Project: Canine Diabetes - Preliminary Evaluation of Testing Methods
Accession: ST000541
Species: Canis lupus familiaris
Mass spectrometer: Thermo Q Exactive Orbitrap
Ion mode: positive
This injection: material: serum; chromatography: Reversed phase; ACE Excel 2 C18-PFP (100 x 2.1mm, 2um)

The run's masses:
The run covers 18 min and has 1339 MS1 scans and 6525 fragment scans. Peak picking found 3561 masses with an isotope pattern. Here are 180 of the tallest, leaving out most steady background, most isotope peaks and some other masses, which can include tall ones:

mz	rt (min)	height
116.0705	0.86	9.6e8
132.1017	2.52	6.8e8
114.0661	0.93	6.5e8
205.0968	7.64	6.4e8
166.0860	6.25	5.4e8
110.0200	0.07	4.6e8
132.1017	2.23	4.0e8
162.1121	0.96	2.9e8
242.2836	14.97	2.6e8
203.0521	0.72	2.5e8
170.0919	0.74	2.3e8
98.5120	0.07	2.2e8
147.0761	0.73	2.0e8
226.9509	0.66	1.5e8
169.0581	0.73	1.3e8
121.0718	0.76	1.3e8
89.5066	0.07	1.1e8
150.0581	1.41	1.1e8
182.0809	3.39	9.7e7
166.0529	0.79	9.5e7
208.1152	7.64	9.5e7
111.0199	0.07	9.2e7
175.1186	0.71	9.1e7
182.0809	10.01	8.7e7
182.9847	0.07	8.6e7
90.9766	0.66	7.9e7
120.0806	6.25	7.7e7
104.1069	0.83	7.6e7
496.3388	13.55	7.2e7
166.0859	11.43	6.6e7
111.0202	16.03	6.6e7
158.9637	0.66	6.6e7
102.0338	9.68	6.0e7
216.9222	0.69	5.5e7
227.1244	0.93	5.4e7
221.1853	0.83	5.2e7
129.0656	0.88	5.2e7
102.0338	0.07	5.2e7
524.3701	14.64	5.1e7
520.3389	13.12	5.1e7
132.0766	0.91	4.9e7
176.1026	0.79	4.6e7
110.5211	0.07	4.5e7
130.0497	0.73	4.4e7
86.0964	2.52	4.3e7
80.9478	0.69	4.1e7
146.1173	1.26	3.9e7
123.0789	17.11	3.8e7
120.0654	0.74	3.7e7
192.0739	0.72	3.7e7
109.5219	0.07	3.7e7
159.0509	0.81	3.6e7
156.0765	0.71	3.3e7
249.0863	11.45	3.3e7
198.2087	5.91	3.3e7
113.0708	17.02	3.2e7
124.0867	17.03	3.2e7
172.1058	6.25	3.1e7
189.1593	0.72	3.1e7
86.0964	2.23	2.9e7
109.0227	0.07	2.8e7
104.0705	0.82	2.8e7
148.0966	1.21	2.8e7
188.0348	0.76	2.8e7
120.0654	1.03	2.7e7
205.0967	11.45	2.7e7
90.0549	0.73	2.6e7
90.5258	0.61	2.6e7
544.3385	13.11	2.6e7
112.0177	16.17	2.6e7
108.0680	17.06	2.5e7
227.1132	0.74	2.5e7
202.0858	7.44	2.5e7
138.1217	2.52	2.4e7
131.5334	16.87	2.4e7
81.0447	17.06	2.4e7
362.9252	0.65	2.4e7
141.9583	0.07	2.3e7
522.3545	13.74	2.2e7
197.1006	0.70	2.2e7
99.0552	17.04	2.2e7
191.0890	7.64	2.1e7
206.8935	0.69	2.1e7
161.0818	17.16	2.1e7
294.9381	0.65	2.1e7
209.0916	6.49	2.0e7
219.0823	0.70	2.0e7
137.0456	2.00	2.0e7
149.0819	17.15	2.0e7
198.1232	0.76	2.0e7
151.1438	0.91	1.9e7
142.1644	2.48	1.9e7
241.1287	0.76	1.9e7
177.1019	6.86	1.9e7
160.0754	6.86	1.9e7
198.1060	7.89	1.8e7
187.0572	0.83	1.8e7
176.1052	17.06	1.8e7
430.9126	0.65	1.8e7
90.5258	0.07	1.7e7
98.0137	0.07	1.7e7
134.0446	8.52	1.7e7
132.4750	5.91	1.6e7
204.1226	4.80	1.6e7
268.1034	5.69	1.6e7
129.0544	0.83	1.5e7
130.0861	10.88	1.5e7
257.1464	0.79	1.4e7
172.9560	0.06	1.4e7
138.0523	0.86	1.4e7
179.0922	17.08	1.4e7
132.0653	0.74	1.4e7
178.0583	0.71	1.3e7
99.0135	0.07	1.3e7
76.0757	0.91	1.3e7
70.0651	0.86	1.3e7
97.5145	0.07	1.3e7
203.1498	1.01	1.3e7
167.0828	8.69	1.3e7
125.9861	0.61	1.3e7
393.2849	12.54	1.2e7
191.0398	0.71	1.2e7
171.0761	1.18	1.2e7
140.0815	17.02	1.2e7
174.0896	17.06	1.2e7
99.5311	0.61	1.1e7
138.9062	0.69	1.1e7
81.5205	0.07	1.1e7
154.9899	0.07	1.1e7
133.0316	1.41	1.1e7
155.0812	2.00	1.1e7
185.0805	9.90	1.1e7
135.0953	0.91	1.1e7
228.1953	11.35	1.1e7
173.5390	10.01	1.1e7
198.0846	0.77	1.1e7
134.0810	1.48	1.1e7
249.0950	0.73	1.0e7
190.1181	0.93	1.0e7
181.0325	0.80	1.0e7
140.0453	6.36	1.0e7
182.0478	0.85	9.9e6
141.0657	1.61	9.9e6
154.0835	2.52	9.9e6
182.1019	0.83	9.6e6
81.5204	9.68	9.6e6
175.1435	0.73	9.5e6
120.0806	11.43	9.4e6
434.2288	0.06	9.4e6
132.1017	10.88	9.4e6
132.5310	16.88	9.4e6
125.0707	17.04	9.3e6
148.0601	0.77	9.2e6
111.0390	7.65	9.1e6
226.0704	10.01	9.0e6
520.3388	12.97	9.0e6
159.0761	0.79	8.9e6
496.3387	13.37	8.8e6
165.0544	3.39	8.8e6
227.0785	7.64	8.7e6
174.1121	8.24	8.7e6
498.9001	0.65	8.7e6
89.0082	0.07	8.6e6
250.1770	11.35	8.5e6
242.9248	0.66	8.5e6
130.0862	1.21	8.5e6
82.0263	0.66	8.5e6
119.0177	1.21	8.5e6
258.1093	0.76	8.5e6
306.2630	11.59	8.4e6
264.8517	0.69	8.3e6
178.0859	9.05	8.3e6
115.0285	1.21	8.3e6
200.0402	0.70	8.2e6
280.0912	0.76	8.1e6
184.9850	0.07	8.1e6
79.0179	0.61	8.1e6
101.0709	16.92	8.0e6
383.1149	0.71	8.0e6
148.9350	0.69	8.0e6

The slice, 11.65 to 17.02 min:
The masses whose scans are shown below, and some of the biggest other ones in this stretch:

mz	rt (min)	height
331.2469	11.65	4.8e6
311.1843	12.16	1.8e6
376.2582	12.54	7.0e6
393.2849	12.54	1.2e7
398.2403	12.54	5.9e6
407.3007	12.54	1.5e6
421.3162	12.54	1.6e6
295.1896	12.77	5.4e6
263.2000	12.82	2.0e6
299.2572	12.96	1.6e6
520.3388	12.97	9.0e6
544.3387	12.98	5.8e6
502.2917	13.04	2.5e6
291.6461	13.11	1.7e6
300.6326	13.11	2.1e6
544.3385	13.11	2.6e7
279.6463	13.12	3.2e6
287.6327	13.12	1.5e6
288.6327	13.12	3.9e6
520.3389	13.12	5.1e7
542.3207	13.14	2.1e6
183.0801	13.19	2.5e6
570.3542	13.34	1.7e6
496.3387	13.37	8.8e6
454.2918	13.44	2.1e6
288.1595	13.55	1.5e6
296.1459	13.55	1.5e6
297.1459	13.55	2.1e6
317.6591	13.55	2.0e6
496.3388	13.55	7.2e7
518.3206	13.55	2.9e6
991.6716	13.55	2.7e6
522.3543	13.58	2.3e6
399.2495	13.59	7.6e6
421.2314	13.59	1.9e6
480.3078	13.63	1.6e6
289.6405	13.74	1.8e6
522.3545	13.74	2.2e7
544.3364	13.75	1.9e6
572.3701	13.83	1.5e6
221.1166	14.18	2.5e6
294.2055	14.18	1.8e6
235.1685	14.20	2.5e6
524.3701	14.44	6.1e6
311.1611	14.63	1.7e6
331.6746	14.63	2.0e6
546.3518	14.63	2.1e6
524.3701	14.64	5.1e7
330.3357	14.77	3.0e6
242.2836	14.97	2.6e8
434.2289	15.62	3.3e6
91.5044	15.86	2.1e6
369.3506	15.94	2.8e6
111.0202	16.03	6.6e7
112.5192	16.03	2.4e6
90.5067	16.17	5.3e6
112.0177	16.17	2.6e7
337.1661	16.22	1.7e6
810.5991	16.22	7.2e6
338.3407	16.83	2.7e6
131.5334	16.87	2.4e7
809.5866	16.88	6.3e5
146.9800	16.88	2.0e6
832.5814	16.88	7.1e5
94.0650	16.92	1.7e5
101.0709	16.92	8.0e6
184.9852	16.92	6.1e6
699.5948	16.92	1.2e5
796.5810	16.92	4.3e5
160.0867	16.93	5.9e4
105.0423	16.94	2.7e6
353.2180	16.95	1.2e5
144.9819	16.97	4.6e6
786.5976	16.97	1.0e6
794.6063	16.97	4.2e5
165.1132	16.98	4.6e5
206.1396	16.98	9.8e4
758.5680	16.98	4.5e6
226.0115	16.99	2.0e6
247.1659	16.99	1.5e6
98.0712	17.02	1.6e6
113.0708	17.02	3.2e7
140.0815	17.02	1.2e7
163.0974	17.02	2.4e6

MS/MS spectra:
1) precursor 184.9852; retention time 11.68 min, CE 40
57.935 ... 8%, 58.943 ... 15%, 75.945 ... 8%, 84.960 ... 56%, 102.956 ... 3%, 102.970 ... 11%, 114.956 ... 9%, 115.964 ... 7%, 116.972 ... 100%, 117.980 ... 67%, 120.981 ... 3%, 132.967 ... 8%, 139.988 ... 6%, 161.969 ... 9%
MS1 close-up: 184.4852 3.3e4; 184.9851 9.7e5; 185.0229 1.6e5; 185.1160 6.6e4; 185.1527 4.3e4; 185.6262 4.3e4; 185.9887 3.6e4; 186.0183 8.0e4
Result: Likely inorganic or metal-containing ion. (p = 0.80)

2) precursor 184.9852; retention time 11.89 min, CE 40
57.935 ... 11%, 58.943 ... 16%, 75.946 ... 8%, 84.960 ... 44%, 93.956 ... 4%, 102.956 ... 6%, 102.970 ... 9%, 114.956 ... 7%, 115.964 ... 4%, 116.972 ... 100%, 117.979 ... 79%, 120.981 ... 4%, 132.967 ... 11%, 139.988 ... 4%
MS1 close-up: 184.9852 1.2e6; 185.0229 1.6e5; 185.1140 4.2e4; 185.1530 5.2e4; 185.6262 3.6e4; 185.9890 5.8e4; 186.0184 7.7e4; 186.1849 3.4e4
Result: Likely inorganic or metal-containing ion. (p = 0.80)

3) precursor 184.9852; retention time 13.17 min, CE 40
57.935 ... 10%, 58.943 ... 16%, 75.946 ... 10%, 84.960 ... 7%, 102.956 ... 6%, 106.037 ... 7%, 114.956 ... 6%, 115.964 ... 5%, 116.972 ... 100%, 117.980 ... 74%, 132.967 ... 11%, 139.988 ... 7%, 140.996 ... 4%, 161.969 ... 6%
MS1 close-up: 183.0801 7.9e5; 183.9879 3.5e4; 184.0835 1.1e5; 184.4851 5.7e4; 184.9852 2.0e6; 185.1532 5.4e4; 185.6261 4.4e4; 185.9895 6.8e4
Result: Likely inorganic or metal-containing ion. (p = 0.80)

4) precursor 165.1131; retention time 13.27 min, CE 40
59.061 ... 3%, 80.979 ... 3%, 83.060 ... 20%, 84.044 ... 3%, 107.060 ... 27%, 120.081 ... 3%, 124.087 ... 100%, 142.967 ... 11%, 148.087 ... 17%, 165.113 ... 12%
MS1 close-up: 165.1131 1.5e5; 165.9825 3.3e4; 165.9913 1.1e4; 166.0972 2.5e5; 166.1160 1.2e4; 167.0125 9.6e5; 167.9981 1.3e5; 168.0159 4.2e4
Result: Ion formula C8H13N4+; adduct and structure open. (p = 1.00).
Assigned peaks: 83.060 C4H7N2+ loss of C4H6N2; 107.060 C6H7N2+ loss of C2H6N2; 124.087 C6H10N3+ loss of C2H3N; 148.087 C8H10N3+ loss of NH3; 165.113 precursor

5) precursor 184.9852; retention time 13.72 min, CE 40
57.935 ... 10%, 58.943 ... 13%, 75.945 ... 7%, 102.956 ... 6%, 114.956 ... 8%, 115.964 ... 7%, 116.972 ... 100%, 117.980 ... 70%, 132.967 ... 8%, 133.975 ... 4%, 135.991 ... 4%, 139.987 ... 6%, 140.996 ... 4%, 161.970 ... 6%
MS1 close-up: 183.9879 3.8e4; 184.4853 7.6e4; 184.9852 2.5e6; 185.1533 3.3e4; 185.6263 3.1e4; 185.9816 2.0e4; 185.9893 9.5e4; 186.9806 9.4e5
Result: Likely inorganic or metal-containing ion. (p = 0.80)

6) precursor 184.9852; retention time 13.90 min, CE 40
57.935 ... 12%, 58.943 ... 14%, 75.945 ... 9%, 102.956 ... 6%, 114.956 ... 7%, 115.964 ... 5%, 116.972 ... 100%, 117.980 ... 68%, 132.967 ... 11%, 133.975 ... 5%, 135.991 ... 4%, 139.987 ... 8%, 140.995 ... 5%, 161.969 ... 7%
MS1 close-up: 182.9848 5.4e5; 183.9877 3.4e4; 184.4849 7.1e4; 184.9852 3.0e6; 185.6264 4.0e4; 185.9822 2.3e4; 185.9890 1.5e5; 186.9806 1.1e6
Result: Likely inorganic or metal-containing ion. (p = 0.80)

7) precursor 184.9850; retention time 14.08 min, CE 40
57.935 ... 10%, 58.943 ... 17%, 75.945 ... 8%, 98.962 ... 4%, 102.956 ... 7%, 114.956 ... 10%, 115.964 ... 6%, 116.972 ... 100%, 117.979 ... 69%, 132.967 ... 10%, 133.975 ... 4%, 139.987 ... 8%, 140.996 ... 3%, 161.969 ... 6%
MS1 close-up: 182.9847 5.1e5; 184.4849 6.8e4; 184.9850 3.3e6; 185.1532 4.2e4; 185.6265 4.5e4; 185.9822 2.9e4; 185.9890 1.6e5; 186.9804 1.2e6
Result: Likely inorganic or metal-containing ion. (p = 0.80)

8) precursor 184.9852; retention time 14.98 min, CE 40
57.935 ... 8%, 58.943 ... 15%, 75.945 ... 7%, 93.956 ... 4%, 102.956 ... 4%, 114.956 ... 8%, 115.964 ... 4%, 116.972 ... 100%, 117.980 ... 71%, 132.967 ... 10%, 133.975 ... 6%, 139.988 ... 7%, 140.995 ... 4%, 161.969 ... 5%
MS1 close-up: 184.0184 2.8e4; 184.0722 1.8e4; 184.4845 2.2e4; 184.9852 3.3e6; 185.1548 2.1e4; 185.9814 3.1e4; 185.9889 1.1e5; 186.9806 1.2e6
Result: Likely inorganic or metal-containing ion. (p = 0.80)

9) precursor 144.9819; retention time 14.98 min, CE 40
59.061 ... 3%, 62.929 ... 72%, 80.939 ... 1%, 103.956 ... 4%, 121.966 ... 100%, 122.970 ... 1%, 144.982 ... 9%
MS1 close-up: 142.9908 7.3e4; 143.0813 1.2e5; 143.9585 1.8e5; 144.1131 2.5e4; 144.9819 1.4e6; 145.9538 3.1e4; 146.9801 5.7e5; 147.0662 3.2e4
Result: Likely inorganic or metal-containing ion. (p = 0.80)

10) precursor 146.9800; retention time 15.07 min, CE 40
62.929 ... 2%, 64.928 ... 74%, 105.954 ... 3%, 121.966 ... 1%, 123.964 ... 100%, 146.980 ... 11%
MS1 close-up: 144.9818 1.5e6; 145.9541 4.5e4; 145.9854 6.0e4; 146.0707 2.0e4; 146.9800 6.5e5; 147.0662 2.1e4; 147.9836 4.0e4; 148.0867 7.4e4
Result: Likely inorganic or metal-containing ion. (p = 0.80)

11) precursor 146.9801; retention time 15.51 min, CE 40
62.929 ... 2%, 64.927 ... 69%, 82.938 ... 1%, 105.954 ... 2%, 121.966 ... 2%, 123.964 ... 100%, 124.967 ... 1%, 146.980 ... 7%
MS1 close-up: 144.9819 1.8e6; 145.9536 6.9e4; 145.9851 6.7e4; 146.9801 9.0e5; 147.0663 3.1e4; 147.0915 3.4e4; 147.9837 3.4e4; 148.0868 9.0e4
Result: Likely inorganic or metal-containing ion. (p = 0.80)

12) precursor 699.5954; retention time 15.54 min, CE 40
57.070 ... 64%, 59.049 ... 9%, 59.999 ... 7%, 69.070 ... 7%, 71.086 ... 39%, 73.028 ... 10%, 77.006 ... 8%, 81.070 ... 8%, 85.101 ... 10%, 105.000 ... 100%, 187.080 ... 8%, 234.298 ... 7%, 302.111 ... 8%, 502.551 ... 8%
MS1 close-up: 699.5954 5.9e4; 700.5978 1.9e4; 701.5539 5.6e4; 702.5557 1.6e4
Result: C42H83O5S+; most likely C42H82O5S as [M+H]+. No structure assigned. (p = 0.84).
Assigned peaks: 57.070 C4H9+; 59.049 C3H7O+; 69.070 C5H9+; 71.086 C5H11+; 73.028 C3H5O2+; 77.006 C2H5OS+; 81.070 C6H9+; 85.101 C6H13+; 105.000 C3H5O2S+

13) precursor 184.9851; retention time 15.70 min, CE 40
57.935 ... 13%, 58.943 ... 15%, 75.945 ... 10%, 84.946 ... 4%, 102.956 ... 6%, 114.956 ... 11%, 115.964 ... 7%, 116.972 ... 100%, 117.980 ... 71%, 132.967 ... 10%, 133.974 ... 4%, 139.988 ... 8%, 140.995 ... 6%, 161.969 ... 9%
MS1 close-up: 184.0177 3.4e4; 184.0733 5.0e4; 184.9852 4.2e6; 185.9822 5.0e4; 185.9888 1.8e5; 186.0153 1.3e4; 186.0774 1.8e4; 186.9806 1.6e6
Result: Likely inorganic or metal-containing ion. (p = 0.80)

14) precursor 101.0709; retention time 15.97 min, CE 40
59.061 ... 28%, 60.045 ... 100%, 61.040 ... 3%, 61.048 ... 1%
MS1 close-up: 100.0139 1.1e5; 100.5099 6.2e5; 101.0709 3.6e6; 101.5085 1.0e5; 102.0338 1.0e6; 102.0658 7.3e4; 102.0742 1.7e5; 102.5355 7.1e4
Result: Ion formula C4H9N2O+; adduct and structure open. (p = 1.00).
Assigned peaks: 59.061 C2H7N2+ loss of C2H2O; 60.045 C2H6NO+ loss of C2H3N

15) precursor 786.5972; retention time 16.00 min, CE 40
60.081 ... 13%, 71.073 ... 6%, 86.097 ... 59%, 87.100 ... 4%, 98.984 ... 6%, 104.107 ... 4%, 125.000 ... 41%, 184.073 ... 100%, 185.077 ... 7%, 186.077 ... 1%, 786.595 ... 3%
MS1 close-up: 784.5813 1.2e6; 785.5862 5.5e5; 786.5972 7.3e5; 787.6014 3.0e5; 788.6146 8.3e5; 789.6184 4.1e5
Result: Fragments are those of a phosphatidylcholine. Mass fits PC 36:2, C44H84NO8P, as [M+H]+.
Assigned peaks: 60.081 C3H10N+; 86.097 C5H12N+; 98.984 H4O4P+; 125.000 C2H6O4P+; 184.073 C5H15NO4P+; 786.595 precursor

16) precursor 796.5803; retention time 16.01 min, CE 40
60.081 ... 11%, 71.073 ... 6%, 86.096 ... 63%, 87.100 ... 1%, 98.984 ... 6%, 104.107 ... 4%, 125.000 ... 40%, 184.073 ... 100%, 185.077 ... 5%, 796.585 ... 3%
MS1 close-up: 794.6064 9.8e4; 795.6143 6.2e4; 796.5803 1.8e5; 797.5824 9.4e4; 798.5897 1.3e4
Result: Ion formula C45H83NO8P+; adduct and structure open. (p = 0.94).
Assigned peaks: 60.081 C3H10N+; 86.096 C5H12N+; 98.984 H4O4P+; 104.107 C5H14NO+; 125.000 C2H6O4P+; 184.073 C5H15NO4P+; 796.585 precursor

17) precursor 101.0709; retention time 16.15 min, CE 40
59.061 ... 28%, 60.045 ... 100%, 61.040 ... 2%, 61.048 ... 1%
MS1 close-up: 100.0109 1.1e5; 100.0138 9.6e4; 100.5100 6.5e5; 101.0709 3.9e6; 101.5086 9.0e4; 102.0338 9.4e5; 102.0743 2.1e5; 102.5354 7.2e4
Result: Ion formula C4H9N2O+; adduct and structure open. (p = 1.00).
Assigned peaks: 59.061 C2H7N2+ loss of C2H2O; 60.045 C2H6NO+ loss of C2H3N

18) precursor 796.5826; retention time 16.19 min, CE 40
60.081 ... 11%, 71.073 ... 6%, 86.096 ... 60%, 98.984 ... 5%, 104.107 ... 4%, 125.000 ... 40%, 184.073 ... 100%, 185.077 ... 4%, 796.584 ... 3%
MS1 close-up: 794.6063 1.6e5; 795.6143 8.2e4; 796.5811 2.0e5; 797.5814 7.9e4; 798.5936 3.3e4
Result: Ion formula C45H83NO8P+; adduct and structure open. (p = 0.94). Likely class: Glycerophospholipids.
Assigned peaks: 60.081 C3H10N+; 86.096 C5H12N+; 98.984 H4O4P+; 125.000 C2H6O4P+; 184.073 C5H15NO4P+; 796.584 precursor

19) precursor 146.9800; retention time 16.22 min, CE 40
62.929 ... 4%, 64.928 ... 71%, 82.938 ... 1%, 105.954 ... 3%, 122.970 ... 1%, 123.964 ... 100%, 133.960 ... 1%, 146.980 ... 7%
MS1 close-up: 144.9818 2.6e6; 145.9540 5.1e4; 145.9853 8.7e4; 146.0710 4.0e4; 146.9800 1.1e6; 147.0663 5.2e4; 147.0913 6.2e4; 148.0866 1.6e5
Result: Likely inorganic or metal-containing ion. (p = 0.80)

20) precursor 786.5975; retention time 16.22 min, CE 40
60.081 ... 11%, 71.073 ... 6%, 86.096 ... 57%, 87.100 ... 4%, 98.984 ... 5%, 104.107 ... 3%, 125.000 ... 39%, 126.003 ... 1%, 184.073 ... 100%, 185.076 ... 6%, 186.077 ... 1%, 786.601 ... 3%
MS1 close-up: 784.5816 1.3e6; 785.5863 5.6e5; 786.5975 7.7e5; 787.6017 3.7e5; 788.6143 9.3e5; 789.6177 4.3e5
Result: Level 3: PC 36:2 | C44H84NO8P | [M+H]+.
Assigned peaks: 60.081 C3H10N+; 86.096 C5H12N+; 98.984 H4O4P+; 125.000 C2H6O4P+; 184.073 C5H15NO4P+; 786.601 precursor

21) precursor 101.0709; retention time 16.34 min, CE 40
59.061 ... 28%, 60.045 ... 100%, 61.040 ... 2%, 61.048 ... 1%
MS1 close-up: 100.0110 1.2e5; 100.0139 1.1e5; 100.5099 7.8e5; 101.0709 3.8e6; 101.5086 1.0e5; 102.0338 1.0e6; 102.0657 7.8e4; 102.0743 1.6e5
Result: Ion formula C4H9N2O+; adduct and structure open. (p = 1.00).
Assigned peaks: 59.061 C2H7N2+ loss of C2H2O; 60.045 C2H6NO+ loss of C2H3N

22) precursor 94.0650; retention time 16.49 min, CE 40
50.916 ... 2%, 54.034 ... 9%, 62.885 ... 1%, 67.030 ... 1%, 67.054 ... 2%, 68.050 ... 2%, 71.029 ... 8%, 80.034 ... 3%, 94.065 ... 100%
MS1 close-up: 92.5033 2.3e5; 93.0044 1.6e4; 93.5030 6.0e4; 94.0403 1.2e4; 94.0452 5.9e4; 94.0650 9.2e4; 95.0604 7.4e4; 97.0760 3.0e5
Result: Tentative composition C6H8N+. The spectrum may be mixed.

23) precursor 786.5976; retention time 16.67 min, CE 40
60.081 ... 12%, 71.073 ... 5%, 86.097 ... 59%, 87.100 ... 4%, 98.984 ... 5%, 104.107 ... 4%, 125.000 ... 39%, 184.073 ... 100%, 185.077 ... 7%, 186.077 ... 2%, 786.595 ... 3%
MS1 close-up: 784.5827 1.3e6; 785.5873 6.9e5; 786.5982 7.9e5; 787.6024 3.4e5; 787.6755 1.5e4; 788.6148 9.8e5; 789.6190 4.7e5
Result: phosphatidylcholine; PC 36:2; C44H84NO8P; [M+H]+.
Assigned peaks: 60.081 C3H10N+; 86.097 C5H12N+; 98.984 H4O4P+; 125.000 C2H6O4P+; 184.073 C5H15NO4P+; 786.595 precursor

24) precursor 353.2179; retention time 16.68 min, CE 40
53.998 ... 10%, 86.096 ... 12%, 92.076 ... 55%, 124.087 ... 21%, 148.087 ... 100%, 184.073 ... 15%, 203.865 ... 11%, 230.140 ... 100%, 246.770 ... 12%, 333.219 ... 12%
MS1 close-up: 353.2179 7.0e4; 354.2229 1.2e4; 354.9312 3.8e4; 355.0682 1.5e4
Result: Unknown.

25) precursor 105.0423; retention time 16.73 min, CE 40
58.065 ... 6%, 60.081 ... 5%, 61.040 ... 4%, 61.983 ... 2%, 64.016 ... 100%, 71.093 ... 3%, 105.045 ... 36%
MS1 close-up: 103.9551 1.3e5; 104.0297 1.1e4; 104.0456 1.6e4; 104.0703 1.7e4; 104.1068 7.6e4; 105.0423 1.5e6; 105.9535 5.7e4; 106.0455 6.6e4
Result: Tentative composition C4H6N2Na+. Another ion of the same compound would help confirm this. (p = 0.63).
Assigned peaks: 64.016 C2H3NNa+ loss of C2H3N

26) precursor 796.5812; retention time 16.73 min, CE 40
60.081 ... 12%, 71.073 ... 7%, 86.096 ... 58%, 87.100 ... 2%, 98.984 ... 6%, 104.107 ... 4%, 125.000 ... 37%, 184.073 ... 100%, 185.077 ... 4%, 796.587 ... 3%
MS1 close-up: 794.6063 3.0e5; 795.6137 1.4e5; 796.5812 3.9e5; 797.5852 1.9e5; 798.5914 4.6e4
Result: Ion formula C45H83NO8P+; adduct and structure open. (p = 0.94). Likely class: Glycerophospholipids.
Assigned peaks: 60.081 C3H10N+; 86.096 C5H12N+; 98.984 H4O4P+; 104.107 C5H14NO+; 125.000 C2H6O4P+; 184.073 C5H15NO4P+; 796.587 precursor

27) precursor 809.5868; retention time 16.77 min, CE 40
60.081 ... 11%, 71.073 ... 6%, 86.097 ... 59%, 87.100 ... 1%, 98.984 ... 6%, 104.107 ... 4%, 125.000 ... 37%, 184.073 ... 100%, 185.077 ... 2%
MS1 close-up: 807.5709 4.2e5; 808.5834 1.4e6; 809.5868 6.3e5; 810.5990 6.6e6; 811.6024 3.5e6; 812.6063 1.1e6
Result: Tentative composition C44H84NNaO8P+. What was isolated is the M+1 isotope of that ion. (p = 0.64)

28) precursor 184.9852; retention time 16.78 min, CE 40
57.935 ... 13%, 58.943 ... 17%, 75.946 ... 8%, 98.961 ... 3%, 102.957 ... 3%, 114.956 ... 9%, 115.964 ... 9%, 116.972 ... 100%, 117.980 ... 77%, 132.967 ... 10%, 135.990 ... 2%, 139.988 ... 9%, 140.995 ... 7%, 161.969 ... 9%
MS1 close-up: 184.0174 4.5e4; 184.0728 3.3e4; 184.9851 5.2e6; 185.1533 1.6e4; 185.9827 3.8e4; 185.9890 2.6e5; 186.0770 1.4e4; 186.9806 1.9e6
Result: Likely inorganic or metal-containing ion. (p = 0.80)

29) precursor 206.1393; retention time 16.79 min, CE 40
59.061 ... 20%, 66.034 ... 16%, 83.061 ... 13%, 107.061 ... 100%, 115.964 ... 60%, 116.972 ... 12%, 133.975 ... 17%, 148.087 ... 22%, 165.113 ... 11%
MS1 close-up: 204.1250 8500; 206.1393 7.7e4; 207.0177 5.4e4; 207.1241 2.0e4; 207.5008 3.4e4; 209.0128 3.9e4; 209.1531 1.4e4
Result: Ion formula C10H16N5+; adduct and structure open. (p = 0.90).
Assigned peaks: 59.061 C2H7N2+; 66.034 C4H4N+; 83.061 C4H7N2+; 107.061 C6H7N2+ loss of C4H9N3; 148.087 C8H10N3+ loss of C2H6N2; 165.113 C8H13N4+ loss of C2H3N

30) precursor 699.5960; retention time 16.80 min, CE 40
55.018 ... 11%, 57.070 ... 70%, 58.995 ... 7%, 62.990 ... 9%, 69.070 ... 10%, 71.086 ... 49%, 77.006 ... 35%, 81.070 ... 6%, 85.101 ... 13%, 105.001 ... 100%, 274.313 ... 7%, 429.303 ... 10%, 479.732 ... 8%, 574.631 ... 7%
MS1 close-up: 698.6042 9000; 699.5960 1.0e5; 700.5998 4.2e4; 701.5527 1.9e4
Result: C42H83O5S+; most likely C42H82O5S as [M+H]+. No structure assigned. (p = 0.83).
Assigned peaks: 55.018 C3H3O+; 57.070 C4H9+; 58.995 C2H3S+; 62.990 CH3OS+; 69.070 C5H9+; 71.086 C5H11+; 77.006 C2H5OS+; 81.070 C6H9+; 85.101 C6H13+; 105.001 C3H5O2S+; 429.303 C24H45O4S+

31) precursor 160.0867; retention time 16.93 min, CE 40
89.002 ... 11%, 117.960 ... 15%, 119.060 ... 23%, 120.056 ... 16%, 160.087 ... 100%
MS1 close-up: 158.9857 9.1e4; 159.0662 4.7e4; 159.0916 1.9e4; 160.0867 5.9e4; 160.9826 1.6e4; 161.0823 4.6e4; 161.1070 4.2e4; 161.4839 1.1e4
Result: Ion formula C9H10N3+; adduct and structure open. (p = 0.95).
Assigned peaks: 119.060 C7H7N2+ loss of C2H3N; 120.056 C6H6N3+ loss of C3H4; 160.087 precursor

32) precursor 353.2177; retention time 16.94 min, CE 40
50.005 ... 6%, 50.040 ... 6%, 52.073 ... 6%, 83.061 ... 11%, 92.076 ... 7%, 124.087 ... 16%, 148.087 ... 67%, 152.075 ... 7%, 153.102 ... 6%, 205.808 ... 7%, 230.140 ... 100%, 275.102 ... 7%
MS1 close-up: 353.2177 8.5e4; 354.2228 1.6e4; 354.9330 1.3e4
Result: Unknown.

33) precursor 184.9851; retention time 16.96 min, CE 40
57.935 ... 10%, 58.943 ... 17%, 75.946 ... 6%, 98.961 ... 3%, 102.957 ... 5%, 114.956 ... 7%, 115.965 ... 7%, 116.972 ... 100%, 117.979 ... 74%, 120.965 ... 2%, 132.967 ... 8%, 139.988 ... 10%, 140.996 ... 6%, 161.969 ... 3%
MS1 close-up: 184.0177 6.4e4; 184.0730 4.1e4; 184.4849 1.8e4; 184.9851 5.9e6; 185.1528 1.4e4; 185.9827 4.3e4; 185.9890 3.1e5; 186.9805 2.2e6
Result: Likely inorganic or metal-containing ion. (p = 0.80)

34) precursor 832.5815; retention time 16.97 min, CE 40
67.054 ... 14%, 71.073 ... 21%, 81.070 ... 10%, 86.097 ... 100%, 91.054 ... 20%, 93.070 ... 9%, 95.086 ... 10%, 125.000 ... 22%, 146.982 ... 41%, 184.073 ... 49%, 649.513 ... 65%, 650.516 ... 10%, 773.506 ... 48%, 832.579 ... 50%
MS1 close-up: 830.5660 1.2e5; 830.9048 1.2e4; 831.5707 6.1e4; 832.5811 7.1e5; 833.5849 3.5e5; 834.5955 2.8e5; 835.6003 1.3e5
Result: Tentative composition C46H84NNaO8P+. (p = 0.57).
Assigned peaks: 67.054 C5H7+; 81.070 C6H9+; 86.097 C5H12N+; 91.054 C7H7+; 93.070 C7H9+; 95.086 C7H11+; 146.982 C2H5NaO4P+; 832.579 precursor

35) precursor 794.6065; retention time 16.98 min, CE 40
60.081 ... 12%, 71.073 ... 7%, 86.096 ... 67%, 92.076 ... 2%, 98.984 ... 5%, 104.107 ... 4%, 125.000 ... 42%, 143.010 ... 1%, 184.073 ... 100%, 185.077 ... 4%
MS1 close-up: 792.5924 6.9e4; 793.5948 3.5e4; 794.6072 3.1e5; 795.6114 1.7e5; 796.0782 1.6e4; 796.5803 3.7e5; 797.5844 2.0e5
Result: ether phosphatidylcholine; PC O-38:5; C46H84NO7P; [M+H]+. Sum composition; the individual chains are not resolved.
Assigned peaks: 60.081 C3H10N+; 86.096 C5H12N+; 98.984 H4O4P+; 104.107 C5H14NO+; 125.000 C2H6O4P+; 184.073 C5H15NO4P+

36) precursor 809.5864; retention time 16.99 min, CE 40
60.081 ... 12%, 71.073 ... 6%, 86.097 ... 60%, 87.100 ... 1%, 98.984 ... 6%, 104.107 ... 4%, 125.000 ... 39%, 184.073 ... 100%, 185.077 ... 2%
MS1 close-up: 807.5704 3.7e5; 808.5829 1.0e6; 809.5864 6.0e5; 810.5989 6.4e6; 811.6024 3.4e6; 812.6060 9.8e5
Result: Tentative composition C44H84NNaO8P+. What was isolated is the M+1 isotope of that ion. (p = 0.58)

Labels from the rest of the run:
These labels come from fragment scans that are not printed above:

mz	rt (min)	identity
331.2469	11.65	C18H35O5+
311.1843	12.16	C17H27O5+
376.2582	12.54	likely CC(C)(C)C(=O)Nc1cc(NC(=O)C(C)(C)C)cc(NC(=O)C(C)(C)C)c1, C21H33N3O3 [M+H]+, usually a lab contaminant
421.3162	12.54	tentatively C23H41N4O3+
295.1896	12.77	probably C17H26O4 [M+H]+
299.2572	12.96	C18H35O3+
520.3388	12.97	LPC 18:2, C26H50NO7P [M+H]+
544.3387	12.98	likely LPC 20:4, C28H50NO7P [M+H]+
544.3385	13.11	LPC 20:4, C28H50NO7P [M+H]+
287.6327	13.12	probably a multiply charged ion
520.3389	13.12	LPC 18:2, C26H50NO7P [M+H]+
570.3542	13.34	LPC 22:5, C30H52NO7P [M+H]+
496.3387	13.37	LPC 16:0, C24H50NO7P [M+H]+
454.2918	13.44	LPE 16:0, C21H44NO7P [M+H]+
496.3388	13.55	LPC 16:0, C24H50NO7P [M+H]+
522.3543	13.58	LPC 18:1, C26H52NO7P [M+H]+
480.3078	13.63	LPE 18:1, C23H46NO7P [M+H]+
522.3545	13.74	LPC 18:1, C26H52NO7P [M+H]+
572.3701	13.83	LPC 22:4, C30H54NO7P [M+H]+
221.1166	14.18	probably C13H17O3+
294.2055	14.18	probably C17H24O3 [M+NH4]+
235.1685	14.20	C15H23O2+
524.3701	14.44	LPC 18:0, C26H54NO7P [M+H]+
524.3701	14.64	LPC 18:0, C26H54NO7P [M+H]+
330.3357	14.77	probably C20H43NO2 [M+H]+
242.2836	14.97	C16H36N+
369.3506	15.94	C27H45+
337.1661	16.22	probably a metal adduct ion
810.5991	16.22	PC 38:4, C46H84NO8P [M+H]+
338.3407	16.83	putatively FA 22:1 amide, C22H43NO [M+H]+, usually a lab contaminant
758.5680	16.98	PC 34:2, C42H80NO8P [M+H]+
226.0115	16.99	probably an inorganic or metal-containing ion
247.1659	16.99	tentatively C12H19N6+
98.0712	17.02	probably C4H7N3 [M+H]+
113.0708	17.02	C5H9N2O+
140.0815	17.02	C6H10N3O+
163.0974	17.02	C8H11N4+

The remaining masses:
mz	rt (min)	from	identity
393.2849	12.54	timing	probably [M+NH4]+ of the molecule that gives 376.2582 (C21H33N3O3), usually a lab contaminant
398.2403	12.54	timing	probably [M+Na]+ of the molecule that gives 376.2582 (C21H33N3O3), usually a lab contaminant
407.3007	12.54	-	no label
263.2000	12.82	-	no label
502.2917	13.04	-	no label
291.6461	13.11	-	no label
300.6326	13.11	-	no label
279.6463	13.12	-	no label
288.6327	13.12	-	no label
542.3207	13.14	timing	probably [M+Na]+ of the molecule that gives 520.3389 (LPC 18:2)
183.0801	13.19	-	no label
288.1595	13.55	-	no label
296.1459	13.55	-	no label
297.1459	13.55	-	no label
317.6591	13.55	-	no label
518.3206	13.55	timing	probably [M+Na]+ of the molecule that gives 496.3388 (LPC 16:0)
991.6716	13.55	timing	probably [2M+H]+ of the molecule that gives 496.3388 (LPC 16:0)
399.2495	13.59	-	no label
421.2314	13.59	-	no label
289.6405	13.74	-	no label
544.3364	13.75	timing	probably [M+Na]+ of the molecule that gives 522.3545 (LPC 18:1)
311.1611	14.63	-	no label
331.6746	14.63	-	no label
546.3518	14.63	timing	probably [M+Na]+ of the molecule that gives 524.3701 (LPC 18:0)
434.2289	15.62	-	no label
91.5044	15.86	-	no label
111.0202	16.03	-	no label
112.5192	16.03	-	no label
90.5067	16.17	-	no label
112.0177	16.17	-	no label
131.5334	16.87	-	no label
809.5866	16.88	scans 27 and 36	perhaps an isotope peak of C44H84NNaO8P+
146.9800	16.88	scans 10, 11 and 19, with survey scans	probably an isotope peak of 144.9819
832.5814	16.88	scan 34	tentatively C46H84NNaO8P+
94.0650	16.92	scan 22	tentatively C6H8N+ (the spectrum may be mixed)
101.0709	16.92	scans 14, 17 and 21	C4H9N2O+
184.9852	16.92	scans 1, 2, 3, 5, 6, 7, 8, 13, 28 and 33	probably an inorganic or metal-containing ion
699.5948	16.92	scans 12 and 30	probably C42H82O5S [M+H]+
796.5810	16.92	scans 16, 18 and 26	C45H83NO8P+
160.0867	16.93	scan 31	C9H10N3+
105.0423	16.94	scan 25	tentatively C4H6N2Na+
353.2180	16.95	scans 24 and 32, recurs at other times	no label (perhaps background, or a peak's tail)
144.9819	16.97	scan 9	probably an inorganic or metal-containing ion
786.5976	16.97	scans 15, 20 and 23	PC 36:2, C44H84NO8P [M+H]+
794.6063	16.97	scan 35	PC O-38:5, C46H84NO7P [M+H]+
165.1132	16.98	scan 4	C8H13N4+
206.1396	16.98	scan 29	C10H16N5+

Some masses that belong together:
- At 12.54 min, 3 masses probably come from one molecule, likely CC(C)(C)C(=O)Nc1cc(NC(=O)C(C)(C)C)cc(NC(=O)C(C)(C)C)c1 (C21H33N3O3), usually a lab contaminant: 376.2582 [M+H]+, 398.2403 [M+Na]+ and 393.2849 [M+NH4]+.
- At 13.12 min, 2 masses probably come from one molecule, LPC 18:2 (C26H50NO7P): 520.3389 [M+H]+ and 542.3207 [M+Na]+.
- At 13.55 min, 3 masses probably come from one molecule, LPC 16:0 (C24H50NO7P): 496.3388 [M+H]+, 518.3206 [M+Na]+ and 991.6716 [2M+H]+.
- At 13.74 min, 2 masses probably come from one molecule, LPC 18:1 (C26H52NO7P): 522.3545 [M+H]+ and 544.3364 [M+Na]+.
- At 14.64 min, 2 masses probably come from one molecule, LPC 18:0 (C26H54NO7P): 524.3701 [M+H]+ and 546.3518 [M+Na]+.